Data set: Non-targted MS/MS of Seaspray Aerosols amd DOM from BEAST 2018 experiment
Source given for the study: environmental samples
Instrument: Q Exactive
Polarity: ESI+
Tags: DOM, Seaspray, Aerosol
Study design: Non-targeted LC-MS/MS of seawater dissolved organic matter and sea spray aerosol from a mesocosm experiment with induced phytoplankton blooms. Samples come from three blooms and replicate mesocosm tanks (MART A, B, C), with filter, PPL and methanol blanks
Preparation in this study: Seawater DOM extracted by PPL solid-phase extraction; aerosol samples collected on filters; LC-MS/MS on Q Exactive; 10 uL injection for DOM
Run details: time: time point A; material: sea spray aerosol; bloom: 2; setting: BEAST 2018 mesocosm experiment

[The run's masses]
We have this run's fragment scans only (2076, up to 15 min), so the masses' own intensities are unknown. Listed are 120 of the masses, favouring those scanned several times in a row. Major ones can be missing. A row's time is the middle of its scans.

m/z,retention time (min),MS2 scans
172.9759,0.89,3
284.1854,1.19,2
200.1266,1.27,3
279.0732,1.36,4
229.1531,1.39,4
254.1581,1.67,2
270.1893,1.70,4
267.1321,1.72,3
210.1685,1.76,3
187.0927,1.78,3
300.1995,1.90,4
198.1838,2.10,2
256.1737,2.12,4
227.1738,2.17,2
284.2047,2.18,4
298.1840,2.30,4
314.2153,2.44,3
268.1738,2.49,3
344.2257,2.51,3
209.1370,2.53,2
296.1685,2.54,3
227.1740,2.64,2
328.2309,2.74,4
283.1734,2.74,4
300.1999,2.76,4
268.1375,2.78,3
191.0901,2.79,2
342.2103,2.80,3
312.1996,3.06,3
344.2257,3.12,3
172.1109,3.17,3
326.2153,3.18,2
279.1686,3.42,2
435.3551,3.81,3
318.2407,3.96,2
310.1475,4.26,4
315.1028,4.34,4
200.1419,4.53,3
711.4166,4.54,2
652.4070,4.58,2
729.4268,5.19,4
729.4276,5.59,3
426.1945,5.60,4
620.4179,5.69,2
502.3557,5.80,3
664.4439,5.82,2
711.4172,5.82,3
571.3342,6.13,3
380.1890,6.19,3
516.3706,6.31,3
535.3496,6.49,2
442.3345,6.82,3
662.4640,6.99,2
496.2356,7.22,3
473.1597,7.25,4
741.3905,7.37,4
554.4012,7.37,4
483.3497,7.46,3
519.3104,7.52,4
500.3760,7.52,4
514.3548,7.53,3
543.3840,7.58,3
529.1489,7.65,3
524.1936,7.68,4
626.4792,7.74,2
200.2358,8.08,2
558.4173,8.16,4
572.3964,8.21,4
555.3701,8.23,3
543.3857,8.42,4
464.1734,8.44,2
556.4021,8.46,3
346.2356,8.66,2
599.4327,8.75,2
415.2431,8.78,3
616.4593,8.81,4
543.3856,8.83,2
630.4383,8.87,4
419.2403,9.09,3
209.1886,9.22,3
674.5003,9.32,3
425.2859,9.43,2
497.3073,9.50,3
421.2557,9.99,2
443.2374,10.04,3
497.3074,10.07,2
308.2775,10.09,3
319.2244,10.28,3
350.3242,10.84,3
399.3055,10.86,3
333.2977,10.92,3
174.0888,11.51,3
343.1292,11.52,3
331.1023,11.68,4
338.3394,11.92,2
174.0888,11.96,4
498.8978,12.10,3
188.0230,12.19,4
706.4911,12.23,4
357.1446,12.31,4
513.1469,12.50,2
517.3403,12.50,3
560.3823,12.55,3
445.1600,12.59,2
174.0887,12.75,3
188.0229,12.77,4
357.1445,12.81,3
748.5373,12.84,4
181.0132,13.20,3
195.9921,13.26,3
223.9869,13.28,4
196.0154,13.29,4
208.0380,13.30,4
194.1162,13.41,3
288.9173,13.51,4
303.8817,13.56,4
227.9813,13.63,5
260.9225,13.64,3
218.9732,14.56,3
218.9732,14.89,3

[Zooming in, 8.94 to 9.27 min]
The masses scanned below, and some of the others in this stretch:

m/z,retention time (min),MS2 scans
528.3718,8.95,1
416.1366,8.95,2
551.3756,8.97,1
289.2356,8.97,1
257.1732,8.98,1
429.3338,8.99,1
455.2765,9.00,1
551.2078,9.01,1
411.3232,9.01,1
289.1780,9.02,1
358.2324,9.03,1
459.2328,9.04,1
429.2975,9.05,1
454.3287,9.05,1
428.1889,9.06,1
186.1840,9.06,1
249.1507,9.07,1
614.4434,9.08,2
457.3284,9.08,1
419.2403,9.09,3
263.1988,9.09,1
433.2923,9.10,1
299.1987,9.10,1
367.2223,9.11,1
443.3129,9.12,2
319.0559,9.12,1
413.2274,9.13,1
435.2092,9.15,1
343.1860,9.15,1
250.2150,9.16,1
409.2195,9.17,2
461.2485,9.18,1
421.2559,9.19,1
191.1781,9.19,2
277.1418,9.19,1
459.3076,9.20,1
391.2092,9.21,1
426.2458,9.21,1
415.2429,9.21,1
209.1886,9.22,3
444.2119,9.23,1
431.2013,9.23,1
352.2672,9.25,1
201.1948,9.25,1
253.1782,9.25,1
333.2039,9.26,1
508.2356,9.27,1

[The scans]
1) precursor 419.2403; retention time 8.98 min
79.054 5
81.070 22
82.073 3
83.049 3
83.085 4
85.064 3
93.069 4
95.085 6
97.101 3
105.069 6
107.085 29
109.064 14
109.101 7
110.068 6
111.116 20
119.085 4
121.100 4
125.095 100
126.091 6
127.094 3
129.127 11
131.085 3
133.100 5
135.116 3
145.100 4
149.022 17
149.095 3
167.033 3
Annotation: Best ion formula, uncertain: C24H35O6+. Estimated probability 0.85.
Peaks: m/z 149.022 C8H5O3+; m/z 133.100 C10H13+; m/z 129.127 C8H17O+; m/z 125.095 C8H13O+; m/z 119.085 C9H11+; m/z 111.116 C8H15+; m/z 109.101 C8H13+; m/z 109.064 C7H9O+; m/z 107.085 C8H11+; m/z 105.069 C8H9+; m/z 95.085 C7H11+; m/z 83.085 C6H11+; m/z 81.070 C6H9+; m/z 79.054 C6H7+

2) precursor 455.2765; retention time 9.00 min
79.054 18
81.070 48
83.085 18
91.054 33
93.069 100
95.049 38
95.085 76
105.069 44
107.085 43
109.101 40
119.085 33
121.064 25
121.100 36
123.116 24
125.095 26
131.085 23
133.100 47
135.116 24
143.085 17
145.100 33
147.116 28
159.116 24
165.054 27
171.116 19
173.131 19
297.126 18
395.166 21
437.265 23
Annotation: The ion is C28H39O5+. Estimated probability 0.98.
Peaks: m/z 437.265 C28H37O4+ (loss of H2O); m/z 173.131 C13H17+; m/z 171.116 C13H15+; m/z 165.054 C9H9O3+; m/z 159.116 C12H15+; m/z 147.116 C11H15+; m/z 145.100 C11H13+; m/z 143.085 C11H11+; m/z 135.116 C10H15+; m/z 133.100 C10H13+; m/z 131.085 C10H11+; m/z 125.095 C8H13O+; m/z 123.116 C9H15+; m/z 121.100 C9H13+; m/z 121.064 C8H9O+; m/z 119.085 C9H11+; m/z 109.101 C8H13+; m/z 107.085 C8H11+; m/z 105.069 C8H9+; m/z 95.085 C7H11+; m/z 95.049 C6H7O+; m/z 93.069 C7H9+; m/z 91.054 C7H7+; m/z 83.085 C6H11+; m/z 81.070 C6H9+; m/z 79.054 C6H7+

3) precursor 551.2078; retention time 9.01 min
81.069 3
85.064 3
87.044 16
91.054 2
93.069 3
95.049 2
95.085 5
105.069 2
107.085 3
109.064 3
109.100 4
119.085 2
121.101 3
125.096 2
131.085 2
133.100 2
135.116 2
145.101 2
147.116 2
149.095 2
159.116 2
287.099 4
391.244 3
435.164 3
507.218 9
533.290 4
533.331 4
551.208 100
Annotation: Best ion formula, uncertain: C26H32N4NaO8+. This ion alone may not settle the call. Estimated probability 0.72.
Peaks: m/z 551.208 precursor; m/z 507.218 C25H32N4NaO6+ (loss of CO2); m/z 435.164 C23H23N4O5+; m/z 287.099 C13H16N2NaO4+; m/z 159.116 C12H15+; m/z 149.095 C10H13O+; m/z 147.116 C11H15+; m/z 145.101 C11H13+; m/z 135.116 C10H15+; m/z 133.100 C10H13+; m/z 131.085 C10H11+; m/z 125.096 C8H13O+; m/z 121.101 C9H13+; m/z 119.085 C9H11+; m/z 109.100 C8H13+; m/z 109.064 C7H9O+; m/z 107.085 C8H11+; m/z 105.069 C8H9+; m/z 95.085 C7H11+; m/z 95.049 C6H7O+; m/z 93.069 C7H9+; m/z 91.054 C7H7+; m/z 87.044 C4H7O2+; m/z 85.064 C5H9O+; m/z 81.069 C6H9+

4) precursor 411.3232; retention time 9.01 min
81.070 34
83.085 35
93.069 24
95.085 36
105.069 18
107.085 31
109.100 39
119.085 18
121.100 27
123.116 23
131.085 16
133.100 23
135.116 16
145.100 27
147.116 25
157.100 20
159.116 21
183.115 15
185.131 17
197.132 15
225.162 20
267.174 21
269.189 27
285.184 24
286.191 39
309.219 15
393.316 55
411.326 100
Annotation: By mass alone: 159.116 C12H15+, 157.100 C12H13+, 147.116 C11H15+, 145.100 C11H13+, 135.116 C10H15+, 133.100 C10H13+, 131.085 C10H11+, 123.116 C9H15+, 121.100 C9H13+, 119.085 C9H11+, 109.100 C8H13+, 107.085 C8H11+, 105.069 C8H9+, 95.085 C7H11+, 93.069 C7H9+, 83.085 C6H11+, 81.070 C6H9+.

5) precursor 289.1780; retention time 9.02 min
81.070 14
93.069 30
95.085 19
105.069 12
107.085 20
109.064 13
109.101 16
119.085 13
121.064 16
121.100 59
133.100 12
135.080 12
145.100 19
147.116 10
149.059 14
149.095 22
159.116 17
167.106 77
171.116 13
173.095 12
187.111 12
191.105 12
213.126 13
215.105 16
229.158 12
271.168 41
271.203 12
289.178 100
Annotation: The ion is C18H25O3+. Estimated probability 1.00.
Peaks: m/z 289.178 precursor; m/z 271.168 C18H23O2+ (loss of H2O); m/z 229.158 C16H21O+ (loss of C2H4O2); m/z 215.105 C14H15O2+ (loss of C4H10O); m/z 213.126 C15H17O+ (loss of C3H8O2); m/z 191.105 C12H15O2+ (loss of C6H10O); m/z 187.111 C13H15O+ (loss of C5H10O2); m/z 173.095 C12H13O+ (loss of C6H12O2); m/z 171.116 C13H15+ (loss of C5H10O3); m/z 167.106 C10H15O2+ (loss of C8H10O); m/z 159.116 C12H15+ (loss of C6H10O3); m/z 149.095 C10H13O+ (loss of C8H12O2); m/z 149.059 C9H9O2+ (loss of C9H16O); m/z 147.116 C11H15+ (loss of C7H10O3); m/z 145.100 C11H13+ (loss of C7H12O3); m/z 135.080 C9H11O+ (loss of C9H14O2); m/z 133.100 C10H13+ (loss of C8H12O3); m/z 121.100 C9H13+ (loss of C9H12O3); m/z 121.064 C8H9O+ (loss of C10H16O2); m/z 119.085 C9H11+ (loss of C9H14O3); m/z 109.101 C8H13+ (loss of C10H12O3); m/z 109.064 C7H9O+ (loss of C11H16O2); m/z 107.085 C8H11+ (loss of C10H14O3); m/z 105.069 C8H9+ (loss of C10H16O3); m/z 95.085 C7H11+ (loss of C11H14O3); m/z 93.069 C7H9+ (loss of C11H16O3); m/z 81.070 C6H9+

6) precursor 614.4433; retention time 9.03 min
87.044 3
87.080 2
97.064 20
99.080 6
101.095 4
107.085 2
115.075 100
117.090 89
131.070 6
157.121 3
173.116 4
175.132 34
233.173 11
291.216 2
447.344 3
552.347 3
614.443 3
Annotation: Likely formula C30H60O11 ([M+NH4]+, ion C30H64NO11+). Estimated probability 0.95. Likely class: Organooxygen compounds.
Peaks: m/z 614.443 precursor; m/z 233.173 C12H25O4+; m/z 175.132 C9H19O3+; m/z 131.070 C6H11O3+; m/z 117.090 C6H13O2+; m/z 115.075 C6H11O2+; m/z 101.095 C6H13O+; m/z 99.080 C6H11O+; m/z 97.064 C6H9O+
Structure candidates for C30H60O11 [M+NH4]+, most likely first: CC(O)COC(C)COC(C)COC(C)COC(C)COC(C)COC(C)COC(C)COC(C)COCC1CO1 (in silico) 0.14; CC(CO)OCC(C)OCC(C)OCC(C)OCC(C)OCC(C)OCC(C)OCC(C)OCC(C)OCC1CO1 (in silico) 0.03; other 0.83

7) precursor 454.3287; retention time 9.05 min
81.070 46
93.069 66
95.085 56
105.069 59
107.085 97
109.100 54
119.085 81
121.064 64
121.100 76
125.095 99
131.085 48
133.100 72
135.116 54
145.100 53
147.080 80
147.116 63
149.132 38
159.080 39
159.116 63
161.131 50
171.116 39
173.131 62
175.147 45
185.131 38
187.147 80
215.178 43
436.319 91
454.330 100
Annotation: The ion is C29H44NO3+. Estimated probability 0.99.
Peaks: m/z 454.330 precursor; m/z 436.319 C29H42NO2+ (loss of H2O); m/z 215.178 C16H23+; m/z 187.147 C14H19+; m/z 185.131 C14H17+; m/z 175.147 C13H19+; m/z 173.131 C13H17+; m/z 171.116 C13H15+; m/z 161.131 C12H17+; m/z 159.116 C12H15+; m/z 159.080 C11H11O+; m/z 149.132 C11H17+; m/z 147.116 C11H15+; m/z 147.080 C10H11O+; m/z 145.100 C11H13+; m/z 135.116 C10H15+; m/z 133.100 C10H13+; m/z 131.085 C10H11+; m/z 125.095 C8H13O+; m/z 121.100 C9H13+; m/z 121.064 C8H9O+; m/z 119.085 C9H11+; m/z 109.100 C8H13+; m/z 107.085 C8H11+; m/z 105.069 C8H9+; m/z 95.085 C7H11+; m/z 93.069 C7H9+; m/z 81.070 C6H9+

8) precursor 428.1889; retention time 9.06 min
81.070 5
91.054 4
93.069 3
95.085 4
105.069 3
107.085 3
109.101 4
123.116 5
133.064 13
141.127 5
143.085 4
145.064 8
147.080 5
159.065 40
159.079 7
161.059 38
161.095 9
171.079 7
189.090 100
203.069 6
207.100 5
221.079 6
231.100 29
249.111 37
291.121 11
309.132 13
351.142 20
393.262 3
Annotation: Likely formula C20H26O9 ([M+NH4]+, ion C20H30NO9+). Estimated probability 1.00.
Peaks: m/z 351.142 C18H23O7+ (loss of C2H7NO2); m/z 309.132 C16H21O6+ (loss of C4H9NO3); m/z 291.121 C16H19O5+ (loss of C4H11NO4); m/z 249.111 C14H17O4+ (loss of C6H13NO5); m/z 231.100 C14H15O3+ (loss of C6H15NO6); m/z 221.079 C12H13O4+; m/z 207.100 C12H15O3+; m/z 203.069 C12H11O3+; m/z 189.090 C12H13O2+; m/z 171.079 C12H11O+; m/z 161.095 C11H13O+; m/z 161.059 C10H9O2+; m/z 159.079 C11H11O+; m/z 159.065 C7H11O4+; m/z 147.080 C10H11O+; m/z 145.064 C10H9O+; m/z 143.085 C11H11+; m/z 141.127 C9H17O+; m/z 133.064 C9H9O+; m/z 123.116 C9H15+; m/z 95.085 C7H11+; m/z 81.070 C6H9+

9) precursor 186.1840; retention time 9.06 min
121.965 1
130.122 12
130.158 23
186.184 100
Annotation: Likely formula C11H23NO ([M+H]+, ion C11H24NO+). Estimated probability 0.96. Likely class: Carboxylic acids and derivatives.
Peaks: m/z 186.184 precursor; m/z 130.158 C8H20N+ (loss of C3H4O); m/z 130.122 C7H16NO+ (loss of C4H8)
Structure candidates for C11H23NO [M+H]+, most likely first: N,N-dibutylpropanamide, CCCCN(CCCC)C(=O)CC 0.39; other 0.61

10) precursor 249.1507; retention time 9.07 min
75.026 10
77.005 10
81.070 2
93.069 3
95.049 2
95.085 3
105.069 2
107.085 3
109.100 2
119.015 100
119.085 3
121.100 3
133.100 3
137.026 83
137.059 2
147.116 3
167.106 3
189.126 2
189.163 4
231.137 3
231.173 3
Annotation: Candidate ion formulas, none certain: C12H25O3S+ 0.72. Top candidate: [M+H]+ of C12H24O3S. Assuming C12H25O3S+: assigned ions: 137.026 C4H9O3S+, 119.015 C4H7O2S+, 77.005 C2H5OS+, 75.026 C3H7S+.

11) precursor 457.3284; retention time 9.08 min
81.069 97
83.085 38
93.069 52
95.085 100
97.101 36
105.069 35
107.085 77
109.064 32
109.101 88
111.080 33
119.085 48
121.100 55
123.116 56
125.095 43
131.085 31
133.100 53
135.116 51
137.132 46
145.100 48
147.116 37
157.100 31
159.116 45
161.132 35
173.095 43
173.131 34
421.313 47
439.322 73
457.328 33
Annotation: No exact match. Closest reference: Ergosterol peroxide, CC(C)C(C)C=CC(C)C1CCC2C1(C)CCC1C23C=CC2(CC(O)CCC12C)OO3 ([M+H]+ 429.3363), shifted by +27.9949 (+CO). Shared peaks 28, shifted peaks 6. That gives C29H44O4 ([M+H]+). The formula is firmer than the structure.
Peaks: m/z 457.328 precursor; m/z 173.131 C13H17+; m/z 173.095 C12H13O+; m/z 161.132 C12H17+; m/z 159.116 C12H15+; m/z 157.100 C12H13+; m/z 147.116 C11H15+; m/z 145.100 C11H13+; m/z 137.132 C10H17+; m/z 135.116 C10H15+; m/z 133.100 C10H13+; m/z 131.085 C10H11+; m/z 125.095 C8H13O+; m/z 123.116 C9H15+; m/z 121.100 C9H13+; m/z 119.085 C9H11+; m/z 111.080 C7H11O+; m/z 109.101 C8H13+; m/z 109.064 C7H9O+; m/z 107.085 C8H11+; m/z 105.069 C8H9+; m/z 97.101 C7H13+; m/z 95.085 C7H11+; m/z 93.069 C7H9+; m/z 83.085 C6H11+; m/z 81.069 C6H9+

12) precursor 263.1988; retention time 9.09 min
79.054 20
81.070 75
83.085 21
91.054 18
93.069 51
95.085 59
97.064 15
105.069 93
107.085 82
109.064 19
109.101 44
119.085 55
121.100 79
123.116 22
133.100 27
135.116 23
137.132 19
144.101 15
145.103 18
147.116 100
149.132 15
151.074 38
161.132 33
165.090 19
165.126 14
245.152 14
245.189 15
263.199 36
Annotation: The ion is C17H27O2+. Estimated probability 1.00.
Peaks: m/z 263.199 precursor; m/z 245.189 C17H25O+ (loss of H2O); m/z 165.126 C11H17O+ (loss of C6H10O); m/z 165.090 C10H13O2+ (loss of C7H14); m/z 161.132 C12H17+ (loss of C5H10O2); m/z 151.074 C9H11O2+ (loss of C8H16); m/z 149.132 C11H17+ (loss of C6H10O2); m/z 147.116 C11H15+ (loss of C6H12O2); m/z 137.132 C10H17+ (loss of C7H10O2); m/z 135.116 C10H15+ (loss of C7H12O2); m/z 133.100 C10H13+ (loss of C7H14O2); m/z 123.116 C9H15+ (loss of C8H12O2); m/z 121.100 C9H13+ (loss of C8H14O2); m/z 119.085 C9H11+ (loss of C8H16O2); m/z 109.101 C8H13+ (loss of C9H14O2); m/z 109.064 C7H9O+ (loss of C10H18O); m/z 107.085 C8H11+ (loss of C9H16O2); m/z 105.069 C8H9+ (loss of C9H18O2); m/z 97.064 C6H9O+ (loss of C11H18O); m/z 95.085 C7H11+ (loss of C10H16O2); m/z 93.069 C7H9+ (loss of C10H18O2); m/z 91.054 C7H7+ (loss of C10H20O2); m/z 83.085 C6H11+ (loss of C11H16O2); m/z 81.070 C6H9+ (loss of C11H18O2); m/z 79.054 C6H7+ (loss of C11H20O2)

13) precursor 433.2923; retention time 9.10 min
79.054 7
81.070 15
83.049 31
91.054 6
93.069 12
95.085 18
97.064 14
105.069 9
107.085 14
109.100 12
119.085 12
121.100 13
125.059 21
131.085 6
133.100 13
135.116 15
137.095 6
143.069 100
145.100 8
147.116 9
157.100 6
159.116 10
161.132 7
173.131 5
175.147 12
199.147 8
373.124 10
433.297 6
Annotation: The ion is C26H41O5+. Estimated probability 1.00.
Peaks: m/z 433.297 precursor; m/z 199.147 C15H19+; m/z 175.147 C13H19+; m/z 173.131 C13H17+; m/z 161.132 C12H17+; m/z 159.116 C12H15+; m/z 157.100 C12H13+; m/z 147.116 C11H15+; m/z 145.100 C11H13+; m/z 143.069 C7H11O3+; m/z 137.095 C9H13O+; m/z 135.116 C10H15+; m/z 133.100 C10H13+; m/z 131.085 C10H11+; m/z 125.059 C7H9O2+; m/z 121.100 C9H13+; m/z 119.085 C9H11+; m/z 109.100 C8H13+; m/z 107.085 C8H11+; m/z 105.069 C8H9+; m/z 97.064 C6H9O+; m/z 95.085 C7H11+; m/z 93.069 C7H9+; m/z 91.054 C7H7+; m/z 83.049 C5H7O+; m/z 81.070 C6H9+; m/z 79.054 C6H7+

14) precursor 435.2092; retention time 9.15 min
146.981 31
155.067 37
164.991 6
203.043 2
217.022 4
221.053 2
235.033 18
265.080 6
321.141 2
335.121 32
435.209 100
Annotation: Level 3: related to the [M+Na]+ ion of a known compound, CCCCOCCOP(=O)(OCCOCCCC)OCCOCCC(C)O, with -H2 (-2.0157 Da). (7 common, 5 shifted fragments) That gives C18H37O8P ([M+Na]+). Probably two fewer hydrogens (one more ring or double bond); the site is not known.
Peaks: m/z 435.209 precursor; m/z 335.121 C12H25NaO7P+ (loss of C6H12O); m/z 321.141 C12H27NaO6P+ (loss of C6H10O2); m/z 235.033 C6H13NaO6P+; m/z 221.053 C6H15NaO5P+; m/z 217.022 C6H11NaO5P+; m/z 203.043 C6H13NaO4P+; m/z 164.991 C2H7NaO5P+; m/z 155.067 C6H12NaO3+; m/z 146.981 C2H5NaO4P+

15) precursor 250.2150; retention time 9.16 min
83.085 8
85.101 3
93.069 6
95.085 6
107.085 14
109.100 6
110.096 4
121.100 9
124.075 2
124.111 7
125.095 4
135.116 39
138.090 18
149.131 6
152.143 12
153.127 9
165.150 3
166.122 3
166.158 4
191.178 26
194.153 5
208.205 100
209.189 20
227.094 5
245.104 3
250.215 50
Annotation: The ion is C16H28NO+. Estimated probability 0.99.
Peaks: m/z 250.215 precursor; m/z 209.189 C14H25O+ (loss of C2H3N); m/z 208.205 C14H26N+ (loss of C2H2O); m/z 194.153 C12H20NO+ (loss of C4H8); m/z 191.178 C14H23+ (loss of C2H5NO); m/z 166.158 C11H20N+ (loss of C5H8O); m/z 153.127 C10H17O+ (loss of C6H11N); m/z 152.143 C10H18N+ (loss of C6H10O); m/z 149.131 C11H17+ (loss of C5H11NO); m/z 138.090 C8H12NO+ (loss of C8H16); m/z 135.116 C10H15+ (loss of C6H13NO); m/z 124.111 C8H14N+ (loss of C8H14O); m/z 121.100 C9H13+ (loss of C7H15NO); m/z 109.100 C8H13+ (loss of C8H15NO); m/z 107.085 C8H11+ (loss of C8H17NO); m/z 95.085 C7H11+ (loss of C9H17NO); m/z 93.069 C7H9+ (loss of C9H19NO); m/z 83.085 C6H11+ (loss of C10H17NO)

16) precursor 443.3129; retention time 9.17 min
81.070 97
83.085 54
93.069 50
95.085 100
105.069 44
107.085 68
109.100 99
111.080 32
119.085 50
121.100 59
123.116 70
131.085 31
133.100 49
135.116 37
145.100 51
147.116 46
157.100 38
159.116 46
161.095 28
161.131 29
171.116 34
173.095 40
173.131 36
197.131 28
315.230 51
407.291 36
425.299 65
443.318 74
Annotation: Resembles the [M+H]+ spectrum of Bufalin (CC12CCC(O)CC1CCC1C2CCC2(C)C(c3ccc(=O)oc3)CCC12O, m/z 387.2530); the precursor differs by +C4H8. (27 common, 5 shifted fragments) Formula C28H42O4, [M+H]+. The scaffold is a hypothesis.
Peaks: m/z 407.291 C28H39O2+ (loss of 2 H2O); m/z 197.131 C15H17+; m/z 173.131 C13H17+; m/z 173.095 C12H13O+; m/z 171.116 C13H15+; m/z 161.131 C12H17+; m/z 161.095 C11H13O+; m/z 159.116 C12H15+; m/z 157.100 C12H13+; m/z 147.116 C11H15+; m/z 145.100 C11H13+; m/z 135.116 C10H15+; m/z 133.100 C10H13+; m/z 131.085 C10H11+; m/z 123.116 C9H15+; m/z 121.100 C9H13+; m/z 119.085 C9H11+; m/z 109.100 C8H13+; m/z 107.085 C8H11+; m/z 105.069 C8H9+; m/z 95.085 C7H11+; m/z 93.069 C7H9+; m/z 83.085 C6H11+; m/z 81.070 C6H9+

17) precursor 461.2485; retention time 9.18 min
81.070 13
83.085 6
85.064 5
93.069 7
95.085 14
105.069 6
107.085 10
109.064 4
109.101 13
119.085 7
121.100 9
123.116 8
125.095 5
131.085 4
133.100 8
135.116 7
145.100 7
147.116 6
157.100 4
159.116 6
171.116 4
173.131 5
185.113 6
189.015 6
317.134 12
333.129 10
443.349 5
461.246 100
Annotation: Likely formula C24H38O7 ([M+Na]+, ion C24H38NaO7+). Estimated probability 0.98.
Peaks: m/z 461.246 precursor; m/z 333.129 C16H22NaO6+ (loss of C8H16O); m/z 317.134 C16H22NaO5+ (loss of C8H16O2); m/z 189.015 C8H6NaO4+; m/z 185.113 C8H18NaO3+; m/z 173.131 C13H17+; m/z 171.116 C13H15+; m/z 159.116 C12H15+; m/z 157.100 C12H13+; m/z 147.116 C11H15+; m/z 145.100 C11H13+; m/z 135.116 C10H15+; m/z 133.100 C10H13+; m/z 131.085 C10H11+; m/z 125.095 C8H13O+; m/z 123.116 C9H15+; m/z 121.100 C9H13+; m/z 119.085 C9H11+; m/z 109.101 C8H13+; m/z 109.064 C7H9O+; m/z 107.085 C8H11+; m/z 105.069 C8H9+; m/z 95.085 C7H11+; m/z 93.069 C7H9+; m/z 85.064 C5H9O+; m/z 83.085 C6H11+; m/z 81.070 C6H9+

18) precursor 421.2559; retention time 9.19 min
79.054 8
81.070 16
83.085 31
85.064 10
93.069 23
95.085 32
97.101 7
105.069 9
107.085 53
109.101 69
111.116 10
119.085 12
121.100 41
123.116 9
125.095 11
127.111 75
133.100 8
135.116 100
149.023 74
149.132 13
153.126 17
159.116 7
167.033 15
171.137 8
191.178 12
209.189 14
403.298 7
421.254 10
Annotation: The ion is C24H37O6+. Estimated probability 0.94.
Peaks: m/z 421.254 precursor; m/z 209.189 C14H25O+; m/z 191.178 C14H23+; m/z 171.137 C10H19O2+; m/z 167.033 C8H7O4+; m/z 159.116 C12H15+; m/z 153.126 C10H17O+; m/z 149.132 C11H17+; m/z 149.023 C8H5O3+; m/z 135.116 C10H15+; m/z 133.100 C10H13+; m/z 127.111 C8H15O+; m/z 125.095 C8H13O+; m/z 123.116 C9H15+; m/z 121.100 C9H13+; m/z 119.085 C9H11+; m/z 111.116 C8H15+; m/z 109.101 C8H13+; m/z 107.085 C8H11+; m/z 105.069 C8H9+; m/z 97.101 C7H13+; m/z 95.085 C7H11+; m/z 93.069 C7H9+; m/z 85.064 C5H9O+; m/z 83.085 C6H11+; m/z 81.070 C6H9+; m/z 79.054 C6H7+

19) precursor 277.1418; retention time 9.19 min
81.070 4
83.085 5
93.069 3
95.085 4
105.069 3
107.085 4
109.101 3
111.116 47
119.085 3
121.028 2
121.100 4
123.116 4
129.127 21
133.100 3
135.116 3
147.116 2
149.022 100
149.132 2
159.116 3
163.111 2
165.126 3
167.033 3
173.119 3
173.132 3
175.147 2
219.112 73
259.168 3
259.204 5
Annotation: The ion is C16H21O4+. Estimated probability 0.99.
Peaks: m/z 149.022 C8H5O3+ (loss of C8H16O); m/z 129.127 C8H17O+ (loss of C8H4O3); m/z 111.116 C8H15+ (loss of C8H6O4); m/z 95.085 C7H11+ (loss of C9H10O4); m/z 83.085 C6H11+ (loss of C10H10O4)
Structure candidates for C16H22O5 [M+H-H2O]+, most likely first: Mono(2-ethyl-5-hydroxyhexyl)phthalate, CCC(CCC(C)O)COC(=O)c1ccccc1C(=O)O 0.18; other 0.82

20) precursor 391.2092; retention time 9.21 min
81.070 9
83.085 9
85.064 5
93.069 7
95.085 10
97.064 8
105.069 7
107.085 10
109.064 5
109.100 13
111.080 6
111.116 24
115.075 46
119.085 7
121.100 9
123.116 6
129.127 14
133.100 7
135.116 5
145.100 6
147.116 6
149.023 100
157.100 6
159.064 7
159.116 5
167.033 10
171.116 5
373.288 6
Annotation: The ion is C22H31O6+. Estimated probability 0.99.
Peaks: m/z 171.116 C13H15+; m/z 167.033 C8H7O4+; m/z 159.116 C12H15+; m/z 159.064 C7H11O4+; m/z 157.100 C12H13+; m/z 149.023 C8H5O3+; m/z 147.116 C11H15+; m/z 145.100 C11H13+; m/z 135.116 C10H15+; m/z 133.100 C10H13+; m/z 129.127 C8H17O+; m/z 123.116 C9H15+; m/z 121.100 C9H13+; m/z 119.085 C9H11+; m/z 115.075 C6H11O2+; m/z 111.116 C8H15+; m/z 111.080 C7H11O+; m/z 109.100 C8H13+; m/z 109.064 C7H9O+; m/z 107.085 C8H11+; m/z 105.069 C8H9+; m/z 97.064 C6H9O+; m/z 95.085 C7H11+; m/z 93.069 C7H9+; m/z 85.064 C5H9O+; m/z 83.085 C6H11+; m/z 81.070 C6H9+

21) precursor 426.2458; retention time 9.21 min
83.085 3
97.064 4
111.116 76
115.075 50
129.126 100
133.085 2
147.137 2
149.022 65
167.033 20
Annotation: The ion is C22H36NO7+. Estimated probability 0.96.
Peaks: m/z 167.033 C8H7O4+; m/z 149.022 C8H5O3+; m/z 129.126 C8H17O+; m/z 115.075 C6H11O2+; m/z 111.116 C8H15+

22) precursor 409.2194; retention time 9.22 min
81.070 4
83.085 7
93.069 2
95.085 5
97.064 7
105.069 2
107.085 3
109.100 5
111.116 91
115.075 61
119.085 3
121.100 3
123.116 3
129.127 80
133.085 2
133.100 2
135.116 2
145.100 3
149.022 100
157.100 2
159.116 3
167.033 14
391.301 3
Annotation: The ion is C22H33O7+. Estimated probability 0.98.
Peaks: m/z 167.033 C8H7O4+; m/z 149.022 C8H5O3+; m/z 129.127 C8H17O+; m/z 115.075 C6H11O2+; m/z 111.116 C8H15+; m/z 109.100 C8H13+; m/z 97.064 C6H9O+; m/z 95.085 C7H11+; m/z 83.085 C6H11+

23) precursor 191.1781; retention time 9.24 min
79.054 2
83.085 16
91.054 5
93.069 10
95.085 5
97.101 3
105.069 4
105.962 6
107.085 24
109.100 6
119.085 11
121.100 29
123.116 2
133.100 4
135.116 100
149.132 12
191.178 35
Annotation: The ion is C14H23+. Estimated probability 1.00.
Peaks: m/z 191.178 precursor; m/z 149.132 C11H17+ (loss of C3H6); m/z 135.116 C10H15+ (loss of C4H8); m/z 121.100 C9H13+ (loss of C5H10); m/z 119.085 C9H11+ (loss of C5H12); m/z 109.100 C8H13+ (loss of C6H10); m/z 107.085 C8H11+ (loss of C6H12); m/z 105.069 C8H9+ (loss of C6H14); m/z 95.085 C7H11+ (loss of C7H12); m/z 93.069 C7H9+ (loss of C7H14); m/z 91.054 C7H7+ (loss of C7H16); m/z 83.085 C6H11+ (loss of C8H12)

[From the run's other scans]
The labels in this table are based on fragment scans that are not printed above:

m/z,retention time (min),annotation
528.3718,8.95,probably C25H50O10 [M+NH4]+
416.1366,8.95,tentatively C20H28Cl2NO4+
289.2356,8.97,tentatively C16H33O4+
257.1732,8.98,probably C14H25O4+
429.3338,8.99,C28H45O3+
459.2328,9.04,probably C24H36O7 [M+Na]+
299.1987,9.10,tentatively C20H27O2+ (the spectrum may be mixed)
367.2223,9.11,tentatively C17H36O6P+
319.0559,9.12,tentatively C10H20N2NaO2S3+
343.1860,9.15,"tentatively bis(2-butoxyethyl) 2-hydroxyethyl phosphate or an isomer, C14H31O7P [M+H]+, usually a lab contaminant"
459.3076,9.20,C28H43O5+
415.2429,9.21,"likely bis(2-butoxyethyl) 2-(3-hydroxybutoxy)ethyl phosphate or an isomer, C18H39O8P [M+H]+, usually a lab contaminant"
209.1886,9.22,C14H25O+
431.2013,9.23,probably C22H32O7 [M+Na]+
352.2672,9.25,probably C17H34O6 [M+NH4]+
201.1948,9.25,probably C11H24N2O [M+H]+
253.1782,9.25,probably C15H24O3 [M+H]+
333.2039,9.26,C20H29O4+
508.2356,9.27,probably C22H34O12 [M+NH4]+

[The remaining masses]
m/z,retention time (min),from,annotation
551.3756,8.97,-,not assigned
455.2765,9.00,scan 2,C28H39O5+
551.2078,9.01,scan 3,tentatively C26H32N4NaO8+
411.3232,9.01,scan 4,not assigned
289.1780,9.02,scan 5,C18H25O3+
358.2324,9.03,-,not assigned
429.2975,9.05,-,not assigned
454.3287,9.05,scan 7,C29H44NO3+
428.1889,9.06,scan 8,probably C20H26O9 [M+NH4]+
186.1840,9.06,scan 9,probably C11H23NO [M+H]+
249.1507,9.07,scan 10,not assigned
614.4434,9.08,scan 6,probably C30H60O11 [M+NH4]+
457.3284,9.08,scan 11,probably C29H44O4 [M+H]+
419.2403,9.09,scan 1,tentatively C24H35O6+
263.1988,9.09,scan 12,C17H27O2+
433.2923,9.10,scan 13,C26H41O5+
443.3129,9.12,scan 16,probably C28H42O4 [M+H]+
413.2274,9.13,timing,probably [M+H]+ of the molecule that gives 435.2092 (C18H37O8P)
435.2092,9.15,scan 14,probably C18H37O8P [M+Na]+
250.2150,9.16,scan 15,C16H28NO+
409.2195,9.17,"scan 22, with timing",probably [M+H]+ of the molecule that gives 431.2013 (C22H32O7)
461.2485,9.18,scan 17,probably C24H38O7 [M+Na]+
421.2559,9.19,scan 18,C24H37O6+
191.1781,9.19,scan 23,C14H23+
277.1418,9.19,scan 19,C16H21O4+
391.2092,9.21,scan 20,C22H31O6+
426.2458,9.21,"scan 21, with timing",probably [M+NH4]+ of the molecule that gives 431.2013 (C22H32O7)
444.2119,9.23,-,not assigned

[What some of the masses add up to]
- At 9.15 min, 2 masses probably come from one molecule, C18H37O8P: 435.2092 [M+Na]+ and 413.2274 [M+H]+.
- At 9.23 min, 3 masses probably come from one molecule, C22H32O7: 431.2013 [M+Na]+, 409.2195 [M+H]+ and 426.2458 [M+NH4]+.